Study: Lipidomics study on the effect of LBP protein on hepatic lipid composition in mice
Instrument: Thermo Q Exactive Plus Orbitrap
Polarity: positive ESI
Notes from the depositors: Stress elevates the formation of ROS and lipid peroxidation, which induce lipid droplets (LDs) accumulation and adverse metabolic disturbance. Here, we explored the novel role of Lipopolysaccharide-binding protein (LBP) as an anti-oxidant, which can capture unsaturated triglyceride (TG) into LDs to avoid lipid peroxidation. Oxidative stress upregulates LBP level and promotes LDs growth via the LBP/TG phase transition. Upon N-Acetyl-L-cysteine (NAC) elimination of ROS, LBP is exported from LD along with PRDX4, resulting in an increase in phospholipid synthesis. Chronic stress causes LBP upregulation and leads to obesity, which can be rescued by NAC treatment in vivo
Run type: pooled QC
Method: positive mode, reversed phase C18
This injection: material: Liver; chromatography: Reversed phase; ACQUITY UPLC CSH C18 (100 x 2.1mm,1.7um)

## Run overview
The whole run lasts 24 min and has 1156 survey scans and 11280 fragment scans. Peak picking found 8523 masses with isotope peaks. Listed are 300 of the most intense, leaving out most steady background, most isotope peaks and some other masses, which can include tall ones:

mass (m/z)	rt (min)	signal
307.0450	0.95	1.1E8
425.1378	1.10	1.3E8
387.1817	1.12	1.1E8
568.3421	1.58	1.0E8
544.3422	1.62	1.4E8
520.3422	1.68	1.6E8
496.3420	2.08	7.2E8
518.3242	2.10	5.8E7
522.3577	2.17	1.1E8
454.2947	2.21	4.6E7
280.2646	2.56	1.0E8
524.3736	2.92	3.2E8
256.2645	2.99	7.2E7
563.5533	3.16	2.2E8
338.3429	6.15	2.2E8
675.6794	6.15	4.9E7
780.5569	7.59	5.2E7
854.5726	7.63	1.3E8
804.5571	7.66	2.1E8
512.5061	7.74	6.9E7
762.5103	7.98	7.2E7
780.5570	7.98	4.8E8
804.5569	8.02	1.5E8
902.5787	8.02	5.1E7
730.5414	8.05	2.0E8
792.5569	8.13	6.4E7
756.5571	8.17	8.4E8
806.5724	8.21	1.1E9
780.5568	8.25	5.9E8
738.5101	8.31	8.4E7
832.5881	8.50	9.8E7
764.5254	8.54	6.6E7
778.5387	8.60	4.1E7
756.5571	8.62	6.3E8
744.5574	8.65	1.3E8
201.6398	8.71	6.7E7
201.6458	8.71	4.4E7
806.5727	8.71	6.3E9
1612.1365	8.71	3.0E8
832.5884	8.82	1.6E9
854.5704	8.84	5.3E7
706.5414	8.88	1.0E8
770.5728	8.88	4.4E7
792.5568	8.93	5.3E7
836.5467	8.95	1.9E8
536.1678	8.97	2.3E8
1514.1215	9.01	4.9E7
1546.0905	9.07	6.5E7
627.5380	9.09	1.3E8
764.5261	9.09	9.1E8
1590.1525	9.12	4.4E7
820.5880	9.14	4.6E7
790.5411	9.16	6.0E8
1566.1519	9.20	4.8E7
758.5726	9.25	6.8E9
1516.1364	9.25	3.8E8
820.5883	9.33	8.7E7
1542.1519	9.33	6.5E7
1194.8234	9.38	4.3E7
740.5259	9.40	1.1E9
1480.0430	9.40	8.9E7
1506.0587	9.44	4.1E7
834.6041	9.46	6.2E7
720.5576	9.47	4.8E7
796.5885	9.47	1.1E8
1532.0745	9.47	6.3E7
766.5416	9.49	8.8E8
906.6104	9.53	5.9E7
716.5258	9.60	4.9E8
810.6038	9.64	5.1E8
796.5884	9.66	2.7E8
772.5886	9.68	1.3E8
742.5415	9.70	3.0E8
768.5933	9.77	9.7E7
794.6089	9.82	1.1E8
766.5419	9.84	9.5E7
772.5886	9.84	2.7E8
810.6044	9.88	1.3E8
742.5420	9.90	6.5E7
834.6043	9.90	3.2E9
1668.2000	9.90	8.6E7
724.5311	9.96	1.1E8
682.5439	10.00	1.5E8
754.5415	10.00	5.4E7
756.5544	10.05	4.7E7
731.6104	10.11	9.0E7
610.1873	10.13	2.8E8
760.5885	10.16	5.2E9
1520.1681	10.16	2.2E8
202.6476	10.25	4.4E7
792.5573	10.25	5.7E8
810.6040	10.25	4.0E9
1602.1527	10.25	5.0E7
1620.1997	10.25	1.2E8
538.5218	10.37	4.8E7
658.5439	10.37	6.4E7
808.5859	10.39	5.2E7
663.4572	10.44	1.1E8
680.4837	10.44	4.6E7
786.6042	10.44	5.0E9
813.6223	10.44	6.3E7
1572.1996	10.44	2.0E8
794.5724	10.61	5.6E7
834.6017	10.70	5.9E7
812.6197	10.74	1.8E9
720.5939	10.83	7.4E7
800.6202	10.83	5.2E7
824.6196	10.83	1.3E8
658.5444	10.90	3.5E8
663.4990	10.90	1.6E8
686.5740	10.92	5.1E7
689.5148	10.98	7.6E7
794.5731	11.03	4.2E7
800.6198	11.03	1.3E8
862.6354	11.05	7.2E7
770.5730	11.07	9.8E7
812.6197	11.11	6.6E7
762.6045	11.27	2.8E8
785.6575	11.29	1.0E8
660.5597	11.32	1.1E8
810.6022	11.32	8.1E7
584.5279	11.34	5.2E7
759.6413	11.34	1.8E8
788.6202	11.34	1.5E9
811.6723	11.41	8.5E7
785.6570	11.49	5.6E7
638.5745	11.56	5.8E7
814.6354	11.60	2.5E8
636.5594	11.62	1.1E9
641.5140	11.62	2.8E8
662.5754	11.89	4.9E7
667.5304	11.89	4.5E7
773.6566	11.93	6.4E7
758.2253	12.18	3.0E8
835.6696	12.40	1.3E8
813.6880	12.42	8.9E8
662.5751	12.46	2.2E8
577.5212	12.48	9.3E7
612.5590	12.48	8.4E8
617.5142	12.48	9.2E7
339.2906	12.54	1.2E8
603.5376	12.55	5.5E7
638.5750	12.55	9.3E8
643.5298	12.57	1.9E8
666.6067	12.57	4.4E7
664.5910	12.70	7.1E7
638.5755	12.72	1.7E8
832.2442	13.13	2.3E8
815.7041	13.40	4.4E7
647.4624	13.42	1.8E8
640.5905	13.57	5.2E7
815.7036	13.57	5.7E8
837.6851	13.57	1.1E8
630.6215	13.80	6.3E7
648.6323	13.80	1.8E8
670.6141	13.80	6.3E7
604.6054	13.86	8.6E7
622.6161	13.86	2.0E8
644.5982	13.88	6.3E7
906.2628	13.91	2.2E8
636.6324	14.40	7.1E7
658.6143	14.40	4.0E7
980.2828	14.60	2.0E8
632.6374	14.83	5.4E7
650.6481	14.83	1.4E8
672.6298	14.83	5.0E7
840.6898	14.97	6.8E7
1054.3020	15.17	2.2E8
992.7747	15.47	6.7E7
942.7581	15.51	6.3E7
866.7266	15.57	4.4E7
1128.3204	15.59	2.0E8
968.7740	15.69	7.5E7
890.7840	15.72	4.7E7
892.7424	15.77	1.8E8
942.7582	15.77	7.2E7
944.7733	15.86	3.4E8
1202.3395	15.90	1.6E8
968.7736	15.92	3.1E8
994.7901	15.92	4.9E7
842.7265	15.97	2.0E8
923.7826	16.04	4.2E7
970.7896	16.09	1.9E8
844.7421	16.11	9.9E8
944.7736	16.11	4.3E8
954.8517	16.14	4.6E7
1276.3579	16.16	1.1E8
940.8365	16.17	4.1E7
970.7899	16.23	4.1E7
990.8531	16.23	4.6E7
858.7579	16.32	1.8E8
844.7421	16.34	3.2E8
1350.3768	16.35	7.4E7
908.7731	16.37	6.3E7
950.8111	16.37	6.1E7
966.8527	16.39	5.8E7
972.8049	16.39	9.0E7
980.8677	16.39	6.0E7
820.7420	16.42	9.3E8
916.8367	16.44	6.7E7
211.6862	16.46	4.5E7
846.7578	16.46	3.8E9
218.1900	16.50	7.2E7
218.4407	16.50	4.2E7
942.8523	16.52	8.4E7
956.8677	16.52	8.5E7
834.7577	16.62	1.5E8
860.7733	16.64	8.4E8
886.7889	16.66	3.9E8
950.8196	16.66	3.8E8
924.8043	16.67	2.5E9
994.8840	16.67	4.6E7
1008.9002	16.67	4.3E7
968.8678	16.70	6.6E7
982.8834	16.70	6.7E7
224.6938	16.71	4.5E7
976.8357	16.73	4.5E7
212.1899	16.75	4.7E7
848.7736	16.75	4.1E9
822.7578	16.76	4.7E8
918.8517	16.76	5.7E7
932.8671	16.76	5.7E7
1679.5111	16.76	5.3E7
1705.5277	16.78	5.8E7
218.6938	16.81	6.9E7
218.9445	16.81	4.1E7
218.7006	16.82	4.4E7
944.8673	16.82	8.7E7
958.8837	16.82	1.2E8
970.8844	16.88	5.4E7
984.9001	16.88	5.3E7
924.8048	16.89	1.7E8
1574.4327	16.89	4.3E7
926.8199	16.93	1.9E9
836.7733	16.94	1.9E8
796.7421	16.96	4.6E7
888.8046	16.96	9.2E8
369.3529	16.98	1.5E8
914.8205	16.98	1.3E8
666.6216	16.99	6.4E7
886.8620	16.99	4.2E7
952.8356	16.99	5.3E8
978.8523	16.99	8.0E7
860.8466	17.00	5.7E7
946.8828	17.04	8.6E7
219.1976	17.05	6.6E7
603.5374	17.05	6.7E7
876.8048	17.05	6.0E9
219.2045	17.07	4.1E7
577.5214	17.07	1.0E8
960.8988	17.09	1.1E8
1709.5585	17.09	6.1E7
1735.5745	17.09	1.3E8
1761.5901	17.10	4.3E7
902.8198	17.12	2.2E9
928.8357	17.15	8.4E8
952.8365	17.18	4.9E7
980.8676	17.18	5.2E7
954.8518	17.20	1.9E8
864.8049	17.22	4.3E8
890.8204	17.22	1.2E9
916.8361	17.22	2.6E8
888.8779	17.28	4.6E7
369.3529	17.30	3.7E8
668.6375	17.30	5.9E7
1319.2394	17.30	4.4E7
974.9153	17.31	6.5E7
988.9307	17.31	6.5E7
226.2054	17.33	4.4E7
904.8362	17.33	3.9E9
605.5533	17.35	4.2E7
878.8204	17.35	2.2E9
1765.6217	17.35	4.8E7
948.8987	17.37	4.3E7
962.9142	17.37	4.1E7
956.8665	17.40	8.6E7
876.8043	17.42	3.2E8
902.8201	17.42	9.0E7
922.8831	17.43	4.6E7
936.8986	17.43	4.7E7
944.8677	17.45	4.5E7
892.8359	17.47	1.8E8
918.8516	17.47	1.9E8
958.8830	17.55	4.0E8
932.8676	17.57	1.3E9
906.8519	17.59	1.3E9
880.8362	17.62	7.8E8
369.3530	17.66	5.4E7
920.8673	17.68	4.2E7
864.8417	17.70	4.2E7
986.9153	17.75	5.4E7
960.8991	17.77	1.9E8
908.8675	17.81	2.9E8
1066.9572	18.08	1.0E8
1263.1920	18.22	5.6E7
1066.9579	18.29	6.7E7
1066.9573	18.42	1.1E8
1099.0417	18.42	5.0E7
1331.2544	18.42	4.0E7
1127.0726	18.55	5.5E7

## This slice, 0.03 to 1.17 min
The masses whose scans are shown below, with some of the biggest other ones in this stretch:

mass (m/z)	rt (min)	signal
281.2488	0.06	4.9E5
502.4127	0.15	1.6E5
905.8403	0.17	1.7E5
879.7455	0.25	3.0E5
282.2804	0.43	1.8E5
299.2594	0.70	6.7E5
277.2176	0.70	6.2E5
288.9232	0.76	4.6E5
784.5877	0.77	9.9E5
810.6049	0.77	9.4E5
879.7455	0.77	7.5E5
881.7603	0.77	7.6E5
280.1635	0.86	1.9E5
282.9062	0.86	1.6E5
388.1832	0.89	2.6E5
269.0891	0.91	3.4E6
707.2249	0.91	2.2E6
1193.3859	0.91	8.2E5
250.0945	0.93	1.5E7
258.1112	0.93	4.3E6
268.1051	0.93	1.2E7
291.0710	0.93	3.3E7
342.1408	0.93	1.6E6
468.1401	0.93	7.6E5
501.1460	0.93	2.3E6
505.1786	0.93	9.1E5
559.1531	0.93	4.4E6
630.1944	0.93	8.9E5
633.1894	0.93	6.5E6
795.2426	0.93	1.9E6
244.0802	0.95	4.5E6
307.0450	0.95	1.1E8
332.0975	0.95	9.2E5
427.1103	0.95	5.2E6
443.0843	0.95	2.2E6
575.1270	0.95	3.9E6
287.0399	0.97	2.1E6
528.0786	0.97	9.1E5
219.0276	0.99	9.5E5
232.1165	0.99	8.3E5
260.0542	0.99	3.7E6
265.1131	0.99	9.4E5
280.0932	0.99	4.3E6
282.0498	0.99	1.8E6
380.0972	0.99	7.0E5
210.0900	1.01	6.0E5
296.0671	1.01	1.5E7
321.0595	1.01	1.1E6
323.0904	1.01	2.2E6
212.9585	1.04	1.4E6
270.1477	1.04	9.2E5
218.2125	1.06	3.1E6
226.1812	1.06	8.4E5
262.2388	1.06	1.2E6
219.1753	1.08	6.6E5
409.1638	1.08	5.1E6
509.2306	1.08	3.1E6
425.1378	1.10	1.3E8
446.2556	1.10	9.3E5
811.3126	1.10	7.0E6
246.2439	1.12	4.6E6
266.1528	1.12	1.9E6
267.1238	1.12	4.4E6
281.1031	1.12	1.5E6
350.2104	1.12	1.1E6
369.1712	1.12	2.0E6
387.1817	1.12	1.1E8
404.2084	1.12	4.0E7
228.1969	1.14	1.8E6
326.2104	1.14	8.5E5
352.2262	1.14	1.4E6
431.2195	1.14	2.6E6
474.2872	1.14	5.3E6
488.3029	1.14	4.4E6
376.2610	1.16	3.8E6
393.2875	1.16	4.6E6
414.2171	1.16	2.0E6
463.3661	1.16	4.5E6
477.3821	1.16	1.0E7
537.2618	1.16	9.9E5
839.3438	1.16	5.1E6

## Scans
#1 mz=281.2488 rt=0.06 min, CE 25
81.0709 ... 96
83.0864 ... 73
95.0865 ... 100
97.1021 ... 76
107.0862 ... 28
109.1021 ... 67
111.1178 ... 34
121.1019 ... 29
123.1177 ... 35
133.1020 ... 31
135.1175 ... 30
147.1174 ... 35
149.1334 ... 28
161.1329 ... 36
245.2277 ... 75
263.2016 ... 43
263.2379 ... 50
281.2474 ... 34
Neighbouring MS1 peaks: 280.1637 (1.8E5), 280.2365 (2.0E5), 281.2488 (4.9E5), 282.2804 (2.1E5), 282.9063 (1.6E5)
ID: Ion formula C18H33O2+; adduct and structure open. Estimated probability 1.00.
Fragment ions:
81.0709 C6H9+
83.0864 C6H11+ (loss of C12H22O2)
95.0865 C7H11+ (loss of C11H22O2)
97.1021 C7H13+ (loss of C11H20O2)
107.0862 C8H11+ (loss of C10H22O2)
109.1021 C8H13+ (loss of C10H20O2)
111.1178 C8H15+ (loss of C10H18O2)
123.1177 C9H15+ (loss of C9H18O2)
133.1020 C10H13+
135.1175 C10H15+ (loss of C8H18O2)
147.1174 C11H15+
149.1334 C11H17+ (loss of C7H16O2)
245.2277 C18H29+ (loss of 2 H2O)
281.2474 precursor

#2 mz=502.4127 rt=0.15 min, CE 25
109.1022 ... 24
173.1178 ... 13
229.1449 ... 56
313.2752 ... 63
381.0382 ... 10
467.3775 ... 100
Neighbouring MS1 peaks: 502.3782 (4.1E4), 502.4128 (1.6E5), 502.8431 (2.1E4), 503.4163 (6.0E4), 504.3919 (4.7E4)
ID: Tentative composition C28H56NO6+.
Fragment ions:
109.1022 C8H13+
173.1178 C9H17O3+
229.1449 C12H21O4+
313.2752 C19H37O3+ (loss of C9H19NO3)
467.3775 C28H51O5+ (loss of H2O + NH3)

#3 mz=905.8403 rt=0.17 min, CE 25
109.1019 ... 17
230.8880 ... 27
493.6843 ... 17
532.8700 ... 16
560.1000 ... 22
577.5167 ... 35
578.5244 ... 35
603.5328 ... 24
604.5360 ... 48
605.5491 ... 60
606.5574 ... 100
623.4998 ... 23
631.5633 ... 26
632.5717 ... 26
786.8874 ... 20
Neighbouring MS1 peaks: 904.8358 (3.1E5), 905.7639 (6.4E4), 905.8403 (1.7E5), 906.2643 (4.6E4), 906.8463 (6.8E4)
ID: Ion formula C57H110NO6+; adduct and structure open. The selected precursor is its M+1 isotope peak.

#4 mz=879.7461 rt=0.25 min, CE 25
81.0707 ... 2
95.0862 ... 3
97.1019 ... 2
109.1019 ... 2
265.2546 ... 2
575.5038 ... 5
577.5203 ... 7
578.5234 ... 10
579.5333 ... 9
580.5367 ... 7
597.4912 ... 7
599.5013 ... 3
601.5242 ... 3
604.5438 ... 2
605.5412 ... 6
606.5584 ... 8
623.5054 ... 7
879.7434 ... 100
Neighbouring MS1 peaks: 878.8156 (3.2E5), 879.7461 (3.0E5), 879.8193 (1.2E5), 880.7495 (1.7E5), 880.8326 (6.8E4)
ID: Small ions: 109.1019 C8H13+, 97.1019 C7H13+, 95.0862 C7H11+, 81.0707 C6H9+. Formula: undetermined. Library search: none.

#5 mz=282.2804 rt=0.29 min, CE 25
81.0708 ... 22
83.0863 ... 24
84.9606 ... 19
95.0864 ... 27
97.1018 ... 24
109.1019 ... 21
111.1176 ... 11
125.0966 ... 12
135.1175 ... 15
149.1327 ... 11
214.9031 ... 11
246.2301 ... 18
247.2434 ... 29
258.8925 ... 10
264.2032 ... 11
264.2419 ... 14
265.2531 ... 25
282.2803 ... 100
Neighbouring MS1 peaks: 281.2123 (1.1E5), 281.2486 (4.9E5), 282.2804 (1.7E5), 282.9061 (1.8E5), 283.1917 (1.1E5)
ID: Ion formula C18H36NO+; adduct and structure open. Estimated probability 1.00.
Fragment ions:
81.0708 C6H9+
83.0863 C6H11+ (loss of C12H25NO)
95.0864 C7H11+ (loss of C11H25NO)
97.1018 C7H13+ (loss of C11H23NO)
109.1019 C8H13+ (loss of C10H23NO)
111.1176 C8H15+ (loss of C10H21NO)
125.0966 C8H13O+ (loss of C10H23N)
135.1175 C10H15+
149.1327 C11H17+
247.2434 C18H31+ (loss of H2O + NH3)
282.2803 precursor

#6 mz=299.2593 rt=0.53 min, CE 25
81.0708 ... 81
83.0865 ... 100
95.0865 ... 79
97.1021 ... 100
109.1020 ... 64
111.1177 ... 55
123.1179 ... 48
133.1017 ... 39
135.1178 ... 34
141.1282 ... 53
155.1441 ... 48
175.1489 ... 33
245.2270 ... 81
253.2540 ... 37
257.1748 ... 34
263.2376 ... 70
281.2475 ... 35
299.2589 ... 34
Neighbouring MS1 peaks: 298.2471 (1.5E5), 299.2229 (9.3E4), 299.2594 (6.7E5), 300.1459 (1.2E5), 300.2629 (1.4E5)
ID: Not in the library, but it fragments like FA 18:2 offset by +18.0106 = +H2O. 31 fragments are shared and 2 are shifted. Ion formula C18H35O3+. Reads as water added: a hydrated form, or a less dehydrated ion of the same compound. Treat the relationship as a lead only.
Fragment ions:
81.0708 C6H9+
83.0865 C6H11+
95.0865 C7H11+
97.1021 C7H13+
109.1020 C8H13+ (loss of C10H22O3)
111.1177 C8H15+ (loss of C10H20O3)
123.1179 C9H15+ (loss of C9H20O3)
133.1017 C10H13+
135.1178 C10H15+
141.1282 C9H17O+ (loss of C9H18O2)
155.1441 C10H19O+ (loss of C8H16O2)
299.2589 precursor

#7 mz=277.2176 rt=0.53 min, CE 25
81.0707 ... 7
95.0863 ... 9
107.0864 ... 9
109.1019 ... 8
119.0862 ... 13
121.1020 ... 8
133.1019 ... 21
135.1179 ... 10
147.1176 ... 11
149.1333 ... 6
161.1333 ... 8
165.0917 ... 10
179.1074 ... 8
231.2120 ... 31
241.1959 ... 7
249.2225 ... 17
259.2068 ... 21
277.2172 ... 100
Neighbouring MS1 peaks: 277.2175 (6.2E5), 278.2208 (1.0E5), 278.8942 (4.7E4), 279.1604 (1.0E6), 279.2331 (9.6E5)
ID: Ion formula C18H29O2+; adduct and structure open. Estimated probability 1.00.
Fragment ions:
81.0707 C6H9+ (loss of C12H20O2)
95.0863 C7H11+ (loss of C11H18O2)
107.0864 C8H11+ (loss of C10H18O2)
109.1019 C8H13+ (loss of C10H16O2)
119.0862 C9H11+ (loss of C9H18O2)
133.1019 C10H13+ (loss of C8H16O2)
135.1179 C10H15+ (loss of C8H14O2)
147.1176 C11H15+ (loss of C7H14O2)
149.1333 C11H17+ (loss of C7H12O2)
161.1333 C12H17+ (loss of C6H12O2)
165.0917 C10H13O2+ (loss of C8H16)
179.1074 C11H15O2+ (loss of C7H14)
231.2120 C17H27+ (loss of CH2O2)
249.2225 C17H29O+ (loss of CO)
259.2068 C18H27O+ (loss of H2O)
277.2172 precursor

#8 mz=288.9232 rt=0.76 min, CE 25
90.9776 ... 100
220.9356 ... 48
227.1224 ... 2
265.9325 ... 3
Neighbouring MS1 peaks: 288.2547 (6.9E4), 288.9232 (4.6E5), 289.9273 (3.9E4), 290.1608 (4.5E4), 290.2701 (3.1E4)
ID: Reads as inorganic or metal-containing ion. Estimated probability 0.65.

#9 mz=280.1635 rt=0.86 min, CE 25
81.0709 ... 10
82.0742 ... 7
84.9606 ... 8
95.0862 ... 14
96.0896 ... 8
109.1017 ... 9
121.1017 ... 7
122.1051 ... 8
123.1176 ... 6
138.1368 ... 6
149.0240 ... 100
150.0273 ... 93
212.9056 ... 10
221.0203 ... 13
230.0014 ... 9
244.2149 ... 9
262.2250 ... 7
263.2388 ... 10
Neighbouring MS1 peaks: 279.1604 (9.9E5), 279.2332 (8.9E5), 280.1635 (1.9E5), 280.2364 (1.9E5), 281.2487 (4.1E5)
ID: Ion formula C16H23O4+; adduct and structure open. The selected precursor is its M+1 isotope peak. The spectrum may be mixed.

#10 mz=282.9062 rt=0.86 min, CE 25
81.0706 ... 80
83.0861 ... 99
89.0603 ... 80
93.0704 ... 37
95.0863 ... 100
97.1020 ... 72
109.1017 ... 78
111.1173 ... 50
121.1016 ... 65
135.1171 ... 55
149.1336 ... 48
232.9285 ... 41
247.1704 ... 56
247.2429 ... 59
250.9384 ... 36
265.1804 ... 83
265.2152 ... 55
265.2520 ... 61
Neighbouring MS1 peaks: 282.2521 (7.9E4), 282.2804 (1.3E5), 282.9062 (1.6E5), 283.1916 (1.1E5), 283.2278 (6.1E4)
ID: Small ions: 81.0706 C6H9+. Formula: undetermined. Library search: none. The spectrum may be mixed.

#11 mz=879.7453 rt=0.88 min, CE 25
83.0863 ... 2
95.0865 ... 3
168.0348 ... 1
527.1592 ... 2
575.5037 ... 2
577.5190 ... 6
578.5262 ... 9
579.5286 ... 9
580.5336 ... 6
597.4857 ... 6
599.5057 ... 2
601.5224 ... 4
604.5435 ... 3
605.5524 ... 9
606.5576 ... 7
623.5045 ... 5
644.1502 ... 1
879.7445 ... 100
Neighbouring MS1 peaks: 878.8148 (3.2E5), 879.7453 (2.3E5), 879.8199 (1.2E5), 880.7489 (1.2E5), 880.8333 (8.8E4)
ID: Ion formula C55H100NaO6+; adduct and structure open. A better scan would help confirm this.

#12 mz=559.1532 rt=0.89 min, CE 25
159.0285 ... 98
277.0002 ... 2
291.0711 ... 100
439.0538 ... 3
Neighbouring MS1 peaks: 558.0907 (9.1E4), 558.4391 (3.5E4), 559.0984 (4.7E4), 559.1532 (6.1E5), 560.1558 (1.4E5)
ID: Ion formula C20H24N8NaO10+; adduct and structure open. This ion alone may not settle the call. Estimated probability 0.96.

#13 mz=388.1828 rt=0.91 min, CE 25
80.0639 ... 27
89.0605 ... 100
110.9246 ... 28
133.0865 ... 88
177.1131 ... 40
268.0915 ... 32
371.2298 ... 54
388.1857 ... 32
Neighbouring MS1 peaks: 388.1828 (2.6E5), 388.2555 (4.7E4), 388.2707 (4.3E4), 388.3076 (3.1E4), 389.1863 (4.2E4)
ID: Tentative composition C14H30NO11+. This spectrum alone may not be enough to confirm it. Estimated probability 0.64.
Fragment ions:
89.0605 C4H9O2+
133.0865 C6H13O3+
177.1131 C8H17O4+
388.1857 precursor

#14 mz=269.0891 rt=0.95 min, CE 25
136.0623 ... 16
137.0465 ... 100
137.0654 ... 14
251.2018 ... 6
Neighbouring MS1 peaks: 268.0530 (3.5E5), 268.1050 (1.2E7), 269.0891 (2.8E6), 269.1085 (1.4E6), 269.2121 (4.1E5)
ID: Tentatively Inosine, O=c1nc[nH]c2c1ncn2C1OC(CO)C(O)C1O (C10H12N4O5, [M+H]+). Estimated probability 0.67.
Possible structures for C10H12N4O5 [M+H]+ (probability):
Inosine, O=c1nc[nH]c2c1ncn2C1OC(CO)C(O)C1O (0.67)
Allopurinol riboside, OCC1OC(n2ncc3c(O)ncnc32)C(O)C1O (0.06)
something else (0.27)
Fragment ions:
136.0623 C4H10NO4+ (loss of C6H3N3O)
137.0465 C5H5N4O+ (loss of C5H8O4)

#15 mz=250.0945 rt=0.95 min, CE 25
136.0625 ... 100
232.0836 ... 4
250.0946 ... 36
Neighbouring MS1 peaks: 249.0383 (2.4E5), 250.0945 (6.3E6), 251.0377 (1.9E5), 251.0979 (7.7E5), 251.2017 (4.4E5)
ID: Ion formula C10H12N5O3+; adduct and structure open. Estimated probability 1.00.
Fragment ions:
136.0625 C5H6N5+ (loss of C5H6O3)
250.0946 precursor

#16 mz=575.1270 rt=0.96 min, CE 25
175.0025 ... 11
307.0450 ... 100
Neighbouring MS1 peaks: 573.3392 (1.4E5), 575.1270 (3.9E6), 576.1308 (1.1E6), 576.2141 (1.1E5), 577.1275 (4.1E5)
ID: Ion formula C20H24KN8O10+; adduct and structure open. This ion alone may not settle the call. Estimated probability 0.91.

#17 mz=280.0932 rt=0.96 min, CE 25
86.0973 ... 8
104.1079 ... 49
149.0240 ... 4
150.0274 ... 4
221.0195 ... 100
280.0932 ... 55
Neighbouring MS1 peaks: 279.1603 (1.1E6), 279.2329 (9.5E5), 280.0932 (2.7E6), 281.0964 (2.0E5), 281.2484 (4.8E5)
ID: [M+Na]+ of C8H20NO6P: Glycero-3-phosphocholine, C[N+](C)(C)CCOP(=O)([O-])OCC(O)CO. Estimated probability 0.98.
Possible structures for C8H20NO6P [M+Na]+ (probability):
Glycero-3-phosphocholine, C[N+](C)(C)CCOP(=O)([O-])OCC(O)CO (0.98)
something else (0.02)
Fragment ions:
86.0973 C5H12N+ (loss of C3H8NaO6P)
104.1079 C5H14NO+ choline
221.0195 C5H11NaO6P+ from *CCOP(=O)([O-])OCC(O)CO
280.0932 precursor

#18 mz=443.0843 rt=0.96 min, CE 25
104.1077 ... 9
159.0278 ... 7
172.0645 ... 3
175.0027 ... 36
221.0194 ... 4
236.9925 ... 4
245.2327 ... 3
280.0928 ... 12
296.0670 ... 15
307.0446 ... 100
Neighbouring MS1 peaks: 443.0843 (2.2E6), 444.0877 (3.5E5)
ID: Small ions: 104.1077 C5H14NO+. Formula: undetermined. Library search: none.

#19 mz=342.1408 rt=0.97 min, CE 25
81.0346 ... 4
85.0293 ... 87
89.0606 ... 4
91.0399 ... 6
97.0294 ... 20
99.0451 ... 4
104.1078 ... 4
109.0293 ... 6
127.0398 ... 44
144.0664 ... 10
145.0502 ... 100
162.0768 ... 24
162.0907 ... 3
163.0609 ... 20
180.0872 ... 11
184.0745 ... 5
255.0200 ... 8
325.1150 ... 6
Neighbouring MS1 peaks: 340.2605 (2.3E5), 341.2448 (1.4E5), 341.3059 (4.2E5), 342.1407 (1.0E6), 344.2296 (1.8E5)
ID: Ion formula C12H24NO10+; adduct and structure open. Estimated probability 1.00.
Fragment ions:
85.0293 C4H5O2+
89.0606 C4H9O2+
91.0399 C3H7O3+
97.0294 C5H5O2+
99.0451 C5H7O2+
109.0293 C6H5O2+
127.0398 C6H7O3+
145.0502 C6H9O4+ (loss of C6H15NO6)
162.0768 C6H12NO4+ (loss of C6H12O6)
163.0609 C6H11O5+ (loss of C6H13NO5)
180.0872 C6H14NO5+ (loss of C6H10O5)
325.1150 C12H21O10+ (loss of NH3)

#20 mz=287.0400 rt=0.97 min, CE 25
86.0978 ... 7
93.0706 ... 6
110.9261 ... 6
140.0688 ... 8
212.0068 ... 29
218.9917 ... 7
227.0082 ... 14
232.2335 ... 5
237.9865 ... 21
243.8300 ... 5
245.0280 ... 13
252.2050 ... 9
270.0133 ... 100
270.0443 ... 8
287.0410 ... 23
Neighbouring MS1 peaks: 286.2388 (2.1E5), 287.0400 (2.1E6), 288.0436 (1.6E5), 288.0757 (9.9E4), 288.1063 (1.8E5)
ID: Neutral losses: NH3 to 270.0133. Small ions: 86.0978 C5H12N+. Ranked ion formulas (unconfirmed): C15H9ClFN2O+ 0.08. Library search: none.

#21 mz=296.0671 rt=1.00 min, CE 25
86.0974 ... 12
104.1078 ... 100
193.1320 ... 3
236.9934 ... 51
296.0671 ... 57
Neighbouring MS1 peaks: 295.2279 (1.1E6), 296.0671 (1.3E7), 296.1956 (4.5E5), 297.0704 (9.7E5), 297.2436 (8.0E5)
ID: Elutes with scan 17, and together they fit one molecule, C8H20NO6P, as [M+Na]+ there and [M+K]+ here. [M+K]+ of C8H20NO6P: Glycero-3-phosphocholine, C[N+](C)(C)CCOP(=O)([O-])OCC(O)CO. Estimated probability 0.95.
Possible structures for C8H20NO6P [M+K]+ (probability):
Glycero-3-phosphocholine, C[N+](C)(C)CCOP(=O)([O-])OCC(O)CO (0.95)
something else (0.05)
Fragment ions:
86.0974 C5H12N+
104.1078 C5H14NO+ choline
296.0671 precursor

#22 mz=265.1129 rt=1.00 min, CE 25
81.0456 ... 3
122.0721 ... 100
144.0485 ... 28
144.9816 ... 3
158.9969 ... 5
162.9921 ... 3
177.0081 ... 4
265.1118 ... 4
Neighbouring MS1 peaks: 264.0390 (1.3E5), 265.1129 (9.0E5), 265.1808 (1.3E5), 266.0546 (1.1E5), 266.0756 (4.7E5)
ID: Ion formula C12H17N4OS+; adduct and structure open. Estimated probability 1.00.
Fragment ions:
122.0721 C6H8N3+ (loss of C6H9NOS)
144.0485 C6H10NOS+ (loss of C6H7N3)
265.1118 precursor

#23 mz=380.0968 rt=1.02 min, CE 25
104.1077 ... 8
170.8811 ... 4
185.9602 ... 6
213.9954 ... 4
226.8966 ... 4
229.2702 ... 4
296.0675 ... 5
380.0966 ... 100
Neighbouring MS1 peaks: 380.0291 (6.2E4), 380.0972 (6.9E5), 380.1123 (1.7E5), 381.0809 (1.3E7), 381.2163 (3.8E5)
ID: Ion formula C12H23KNO10+; adduct and structure open. This ion alone may not settle the call.

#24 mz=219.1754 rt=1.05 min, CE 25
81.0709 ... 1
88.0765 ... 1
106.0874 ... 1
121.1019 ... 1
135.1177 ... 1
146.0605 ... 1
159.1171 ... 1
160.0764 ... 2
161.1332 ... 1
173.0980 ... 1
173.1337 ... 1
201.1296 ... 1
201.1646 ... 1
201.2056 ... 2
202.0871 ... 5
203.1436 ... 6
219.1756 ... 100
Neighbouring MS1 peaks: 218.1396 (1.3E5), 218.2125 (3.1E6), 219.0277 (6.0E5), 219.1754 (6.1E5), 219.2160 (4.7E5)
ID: Tentative composition C15H23O+. The spectrum may be mixed.

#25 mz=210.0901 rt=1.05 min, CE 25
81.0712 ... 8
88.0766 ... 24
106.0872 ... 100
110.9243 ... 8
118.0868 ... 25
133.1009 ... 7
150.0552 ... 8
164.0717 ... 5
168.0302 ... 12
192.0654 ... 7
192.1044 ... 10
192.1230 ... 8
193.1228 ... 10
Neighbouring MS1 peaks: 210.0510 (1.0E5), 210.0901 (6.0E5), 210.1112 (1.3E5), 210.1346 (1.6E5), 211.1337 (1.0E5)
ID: Ranked ion formulas (unconfirmed): C7H17NO4P+ 0.55. Under C7H17NO4P+: fragment formulas: 88.0766 C4H10NO+, 81.0712 C6H9+. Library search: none.

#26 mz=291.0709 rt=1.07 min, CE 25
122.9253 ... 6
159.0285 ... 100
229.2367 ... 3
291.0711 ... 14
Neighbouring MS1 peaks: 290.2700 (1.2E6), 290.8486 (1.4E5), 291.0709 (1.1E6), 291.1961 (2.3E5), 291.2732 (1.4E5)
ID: Elutes with scan 14, and together they fit one molecule, C10H12N4O5, as [M+H]+ there and [M+Na]+ here. [M+Na]+ of C10H12N4O5, probably Inosine, O=c1nc[nH]c2c1ncn2C1OC(CO)C(O)C1O. Estimated probability 0.90.
Possible structures for C10H12N4O5 [M+Na]+ (probability):
Inosine, O=c1nc[nH]c2c1ncn2C1OC(CO)C(O)C1O (0.90)
something else (0.10)
Fragment ions:
159.0285 C5H4N4NaO+ (loss of C5H8O4)
291.0711 precursor

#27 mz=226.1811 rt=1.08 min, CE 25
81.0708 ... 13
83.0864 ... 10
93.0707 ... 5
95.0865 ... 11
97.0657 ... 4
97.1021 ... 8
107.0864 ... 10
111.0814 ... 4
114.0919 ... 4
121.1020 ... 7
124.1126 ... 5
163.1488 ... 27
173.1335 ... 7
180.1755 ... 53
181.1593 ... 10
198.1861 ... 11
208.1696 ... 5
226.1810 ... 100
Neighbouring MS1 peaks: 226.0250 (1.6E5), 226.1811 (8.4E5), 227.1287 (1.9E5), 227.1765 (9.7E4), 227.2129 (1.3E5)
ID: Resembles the [M+H-H2O]+ spectrum of Brassylic acid (O=C(O)CCCCCCCCCCCC(=O)O, m/z 227.1642); the precursor differs by +HN -O. 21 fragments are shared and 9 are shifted. Ion formula C13H24NO2+. The link is tentative.
Fragment ions:
81.0708 C6H9+ (loss of C7H15NO2)
83.0864 C6H11+ (loss of C7H13NO2)
93.0707 C7H9+ (loss of C6H15NO2)
95.0865 C7H11+ (loss of C6H13NO2)
97.0657 C6H9O+ (loss of C7H15NO)
97.1021 C7H13+ (loss of C6H11NO2)
107.0864 C8H11+ (loss of C5H13NO2)
111.0814 C7H11O+ (loss of C6H13NO)
114.0919 C6H12NO+ (loss of C7H12O)
124.1126 C8H14N+ (loss of C5H10O2)
163.1488 C12H19+ (loss of CH5NO2)
173.1335 C13H17+ (loss of 2 H2O + NH3)
180.1755 C12H22N+ (loss of CH2O2)
181.1593 C12H21O+ (loss of CH3NO)
226.1810 precursor

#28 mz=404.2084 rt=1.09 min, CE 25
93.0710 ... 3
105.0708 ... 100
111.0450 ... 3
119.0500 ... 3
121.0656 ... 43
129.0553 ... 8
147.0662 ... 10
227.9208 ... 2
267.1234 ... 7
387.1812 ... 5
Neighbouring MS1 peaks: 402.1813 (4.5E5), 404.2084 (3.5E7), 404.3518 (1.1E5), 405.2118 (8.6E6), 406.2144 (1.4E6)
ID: Likely formula C22H26O6 ([M+NH4]+, ion C22H30NO6+). Estimated probability 0.96.
Possible structures for C22H26O6 [M+NH4]+ (probability):
Cc1ccc(C2OC3COC(c4ccc(C)cc4)OC3C(C(O)CO)O2)cc1 (0.47)
Cc1ccc(C2OCC(C(O)C(O)C3COC(c4ccc(C)cc4)O3)O2)cc1 (0.09)
Cc1ccccc1C1OC2COC(c3ccccc3C)OC2C(C(O)CO)O1 (0.04)
Cc1ccc(C2OCC(C3OC(c4ccc(C)cc4)OC3C(O)CO)O2)cc1 (0.03)
something else (0.37)
Fragment ions:
105.0708 C8H9+
121.0656 C8H9O+
129.0553 C6H9O3+
147.0662 C6H11O4+

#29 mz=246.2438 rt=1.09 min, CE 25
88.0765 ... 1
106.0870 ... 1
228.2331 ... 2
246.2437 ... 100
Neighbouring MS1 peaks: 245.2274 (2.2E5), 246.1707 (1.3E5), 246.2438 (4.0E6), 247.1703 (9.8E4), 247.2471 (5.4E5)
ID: Ion formula C14H32NO2+; adduct and structure open. Estimated probability 1.00.
Fragment ions:
228.2331 C14H30NO+ (loss of H2O)
246.2437 precursor

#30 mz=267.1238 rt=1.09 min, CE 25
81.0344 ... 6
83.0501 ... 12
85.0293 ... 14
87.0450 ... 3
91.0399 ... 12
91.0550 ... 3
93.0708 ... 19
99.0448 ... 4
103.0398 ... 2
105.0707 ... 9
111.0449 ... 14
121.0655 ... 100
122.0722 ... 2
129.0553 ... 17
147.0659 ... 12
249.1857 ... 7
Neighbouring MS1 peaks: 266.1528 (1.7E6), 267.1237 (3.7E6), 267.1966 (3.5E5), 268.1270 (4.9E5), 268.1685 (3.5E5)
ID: Ion formula C14H19O5+; adduct and structure open. Estimated probability 0.99.
Fragment ions:
81.0344 C5H5O+ (loss of C9H14O4)
83.0501 C5H7O+ (loss of C9H12O4)
85.0293 C4H5O2+ (loss of C10H14O3)
91.0399 C3H7O3+ (loss of C11H12O2)
93.0708 C7H9+ (loss of C7H10O5)
99.0448 C5H7O2+ (loss of C9H12O3)
105.0707 C8H9+ (loss of C6H10O5)
111.0449 C6H7O2+ (loss of C8H12O3)
121.0655 C8H9O+ (loss of C6H10O4)
129.0553 C6H9O3+ (loss of C8H10O2)
147.0659 C6H11O4+ (loss of C8H8O)

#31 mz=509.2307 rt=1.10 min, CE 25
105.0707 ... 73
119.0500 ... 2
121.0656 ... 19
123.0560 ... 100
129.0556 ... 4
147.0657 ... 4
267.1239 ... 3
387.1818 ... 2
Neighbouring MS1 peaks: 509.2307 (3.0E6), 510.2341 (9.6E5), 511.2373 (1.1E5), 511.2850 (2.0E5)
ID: Tentative composition C28H38KO6+. This ion alone may not settle the call.

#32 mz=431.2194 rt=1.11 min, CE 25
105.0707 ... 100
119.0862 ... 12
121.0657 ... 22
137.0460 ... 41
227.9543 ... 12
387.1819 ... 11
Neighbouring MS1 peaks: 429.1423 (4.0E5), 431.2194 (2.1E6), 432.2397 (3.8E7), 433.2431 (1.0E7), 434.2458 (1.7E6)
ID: Small ions: 121.0657 C8H9O+, 119.0862 C9H11+, 105.0707 C8H9+. Formula: undetermined. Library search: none.

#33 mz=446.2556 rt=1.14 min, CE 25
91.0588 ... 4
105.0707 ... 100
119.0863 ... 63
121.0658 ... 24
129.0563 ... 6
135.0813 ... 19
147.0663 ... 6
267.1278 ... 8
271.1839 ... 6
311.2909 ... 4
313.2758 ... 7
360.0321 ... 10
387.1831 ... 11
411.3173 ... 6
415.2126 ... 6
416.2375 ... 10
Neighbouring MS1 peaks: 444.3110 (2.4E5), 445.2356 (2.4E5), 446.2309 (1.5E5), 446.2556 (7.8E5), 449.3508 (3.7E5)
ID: Neutral losses: C3H9N to 387.1831. Small ions: 135.0813 C9H11O+, 129.0563 C6H9O3+, 121.0658 C8H9O+, 119.0863 C9H11+, 105.0707 C8H9+. Formula: undetermined. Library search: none.

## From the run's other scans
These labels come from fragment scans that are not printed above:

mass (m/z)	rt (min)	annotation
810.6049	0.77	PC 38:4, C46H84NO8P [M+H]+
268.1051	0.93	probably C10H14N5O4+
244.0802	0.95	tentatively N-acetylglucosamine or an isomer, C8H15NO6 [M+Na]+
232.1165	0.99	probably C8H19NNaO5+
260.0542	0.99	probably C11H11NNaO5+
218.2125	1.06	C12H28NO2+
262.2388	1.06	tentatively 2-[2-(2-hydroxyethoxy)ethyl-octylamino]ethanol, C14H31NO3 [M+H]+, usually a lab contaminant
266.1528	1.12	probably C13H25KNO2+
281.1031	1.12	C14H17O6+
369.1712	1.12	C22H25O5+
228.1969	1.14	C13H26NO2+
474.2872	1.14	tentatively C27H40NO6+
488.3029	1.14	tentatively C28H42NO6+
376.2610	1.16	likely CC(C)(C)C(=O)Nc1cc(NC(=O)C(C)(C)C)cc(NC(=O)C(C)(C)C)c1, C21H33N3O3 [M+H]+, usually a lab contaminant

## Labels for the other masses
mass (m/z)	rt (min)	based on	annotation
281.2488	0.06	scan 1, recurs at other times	C18H33O2+ (perhaps background, or a peak's tail)
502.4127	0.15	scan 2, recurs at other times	tentatively C28H56NO6+ (perhaps background, or a peak's tail)
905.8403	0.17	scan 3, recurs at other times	perhaps an isotope peak of C57H110NO6+ (perhaps background, or a peak's tail)
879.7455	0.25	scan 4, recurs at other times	unassigned (perhaps background, or a peak's tail)
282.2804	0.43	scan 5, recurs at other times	C18H36NO+ (perhaps background, or a peak's tail)
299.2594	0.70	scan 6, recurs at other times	C18H35O3+ (perhaps background, or a peak's tail)
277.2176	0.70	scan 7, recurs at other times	C18H29O2+ (perhaps background, or a peak's tail)
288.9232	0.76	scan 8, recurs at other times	probably an inorganic or metal-containing ion (perhaps background, or a peak's tail)
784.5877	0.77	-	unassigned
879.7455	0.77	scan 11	probably C55H100NaO6+
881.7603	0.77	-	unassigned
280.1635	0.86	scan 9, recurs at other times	perhaps an isotope peak of C16H23O4+ (perhaps background, or a peak's tail)
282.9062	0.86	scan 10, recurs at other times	unassigned (perhaps background, or a peak's tail)
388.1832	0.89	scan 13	tentatively C14H30NO11+
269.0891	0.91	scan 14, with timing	probably [M+H]+ of the molecule that gives 291.0710 (likely Inosine)
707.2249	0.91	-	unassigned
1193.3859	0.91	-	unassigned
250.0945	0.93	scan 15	C10H12N5O3+
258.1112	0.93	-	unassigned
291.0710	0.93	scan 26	likely Inosine, C10H12N4O5 [M+Na]+
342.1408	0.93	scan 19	C12H24NO10+
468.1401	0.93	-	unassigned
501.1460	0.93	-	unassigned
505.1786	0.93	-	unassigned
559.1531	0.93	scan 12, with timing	probably [2M+Na]+ of the molecule that gives 291.0710 (likely Inosine)
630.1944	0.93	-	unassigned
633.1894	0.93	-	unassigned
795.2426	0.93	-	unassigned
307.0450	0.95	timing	probably [M+K]+ of the molecule that gives 291.0710 (likely Inosine)
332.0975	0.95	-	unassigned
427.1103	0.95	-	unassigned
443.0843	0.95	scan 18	unassigned
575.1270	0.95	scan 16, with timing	probably [2M+K]+ of the molecule that gives 291.0710 (likely Inosine)
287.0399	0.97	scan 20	unassigned
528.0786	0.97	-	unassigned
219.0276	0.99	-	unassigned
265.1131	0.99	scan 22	C12H17N4OS+
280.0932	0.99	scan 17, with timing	probably [M+Na]+ of the molecule that gives 296.0671 (Glycero-3-phosphocholine)
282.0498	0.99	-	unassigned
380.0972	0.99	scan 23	probably C12H23KNO10+
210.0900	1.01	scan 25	unassigned
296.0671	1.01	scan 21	Glycero-3-phosphocholine, C8H20NO6P [M+K]+
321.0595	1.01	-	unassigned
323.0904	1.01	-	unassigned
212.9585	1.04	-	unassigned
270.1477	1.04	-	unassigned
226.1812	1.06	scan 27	C13H24NO2+
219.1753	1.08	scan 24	tentatively C15H23O+ (the spectrum may be mixed)
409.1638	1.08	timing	probably [M+Na]+ of the molecule that gives 404.2084 (C22H26O6)
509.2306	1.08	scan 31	tentatively C28H38KO6+
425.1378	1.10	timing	probably [M+K]+ of the molecule that gives 404.2084 (C22H26O6)
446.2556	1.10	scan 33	unassigned
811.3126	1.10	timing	probably [2M+K]+ of the molecule that gives 404.2084 (C22H26O6)
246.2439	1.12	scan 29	C14H32NO2+
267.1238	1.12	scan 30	C14H19O5+
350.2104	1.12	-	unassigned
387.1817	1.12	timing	probably [M+H]+ of the molecule that gives 404.2084 (C22H26O6)
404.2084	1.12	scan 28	probably C22H26O6 [M+NH4]+
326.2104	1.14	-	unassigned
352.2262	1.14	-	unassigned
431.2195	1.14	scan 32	unassigned
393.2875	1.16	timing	probably [M+NH4]+ of the molecule that gives 376.2610 (C21H33N3O3), usually a lab contaminant
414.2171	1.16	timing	probably [M+K]+ of the molecule that gives 376.2610 (C21H33N3O3), usually a lab contaminant
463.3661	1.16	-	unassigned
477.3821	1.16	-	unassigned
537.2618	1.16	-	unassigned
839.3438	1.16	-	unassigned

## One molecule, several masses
- At 0.93 min, 5 masses probably come from one molecule, likely Inosine (C10H12N4O5): 291.0710 [M+Na]+, 269.0891 [M+H]+, 307.0450 [M+K]+, 559.1531 [2M+Na]+ and 575.1270 [2M+K]+.
- At 1.01 min, 2 masses probably come from one molecule, Glycero-3-phosphocholine (C8H20NO6P): 296.0671 [M+K]+ and 280.0932 [M+Na]+.
- At 1.12 min, 5 masses probably come from one molecule, C22H26O6: 404.2084 [M+NH4]+, 387.1817 [M+H]+, 409.1638 [M+Na]+, 425.1378 [M+K]+ and 811.3126 [2M+K]+.
- At 1.16 min, 3 masses probably come from one molecule, likely CC(C)(C)C(=O)Nc1cc(NC(=O)C(C)(C)C)cc(NC(=O)C(C)(C)C)c1 (C21H33N3O3), usually a lab contaminant: 376.2610 [M+H]+, 393.2875 [M+NH4]+ and 414.2171 [M+K]+.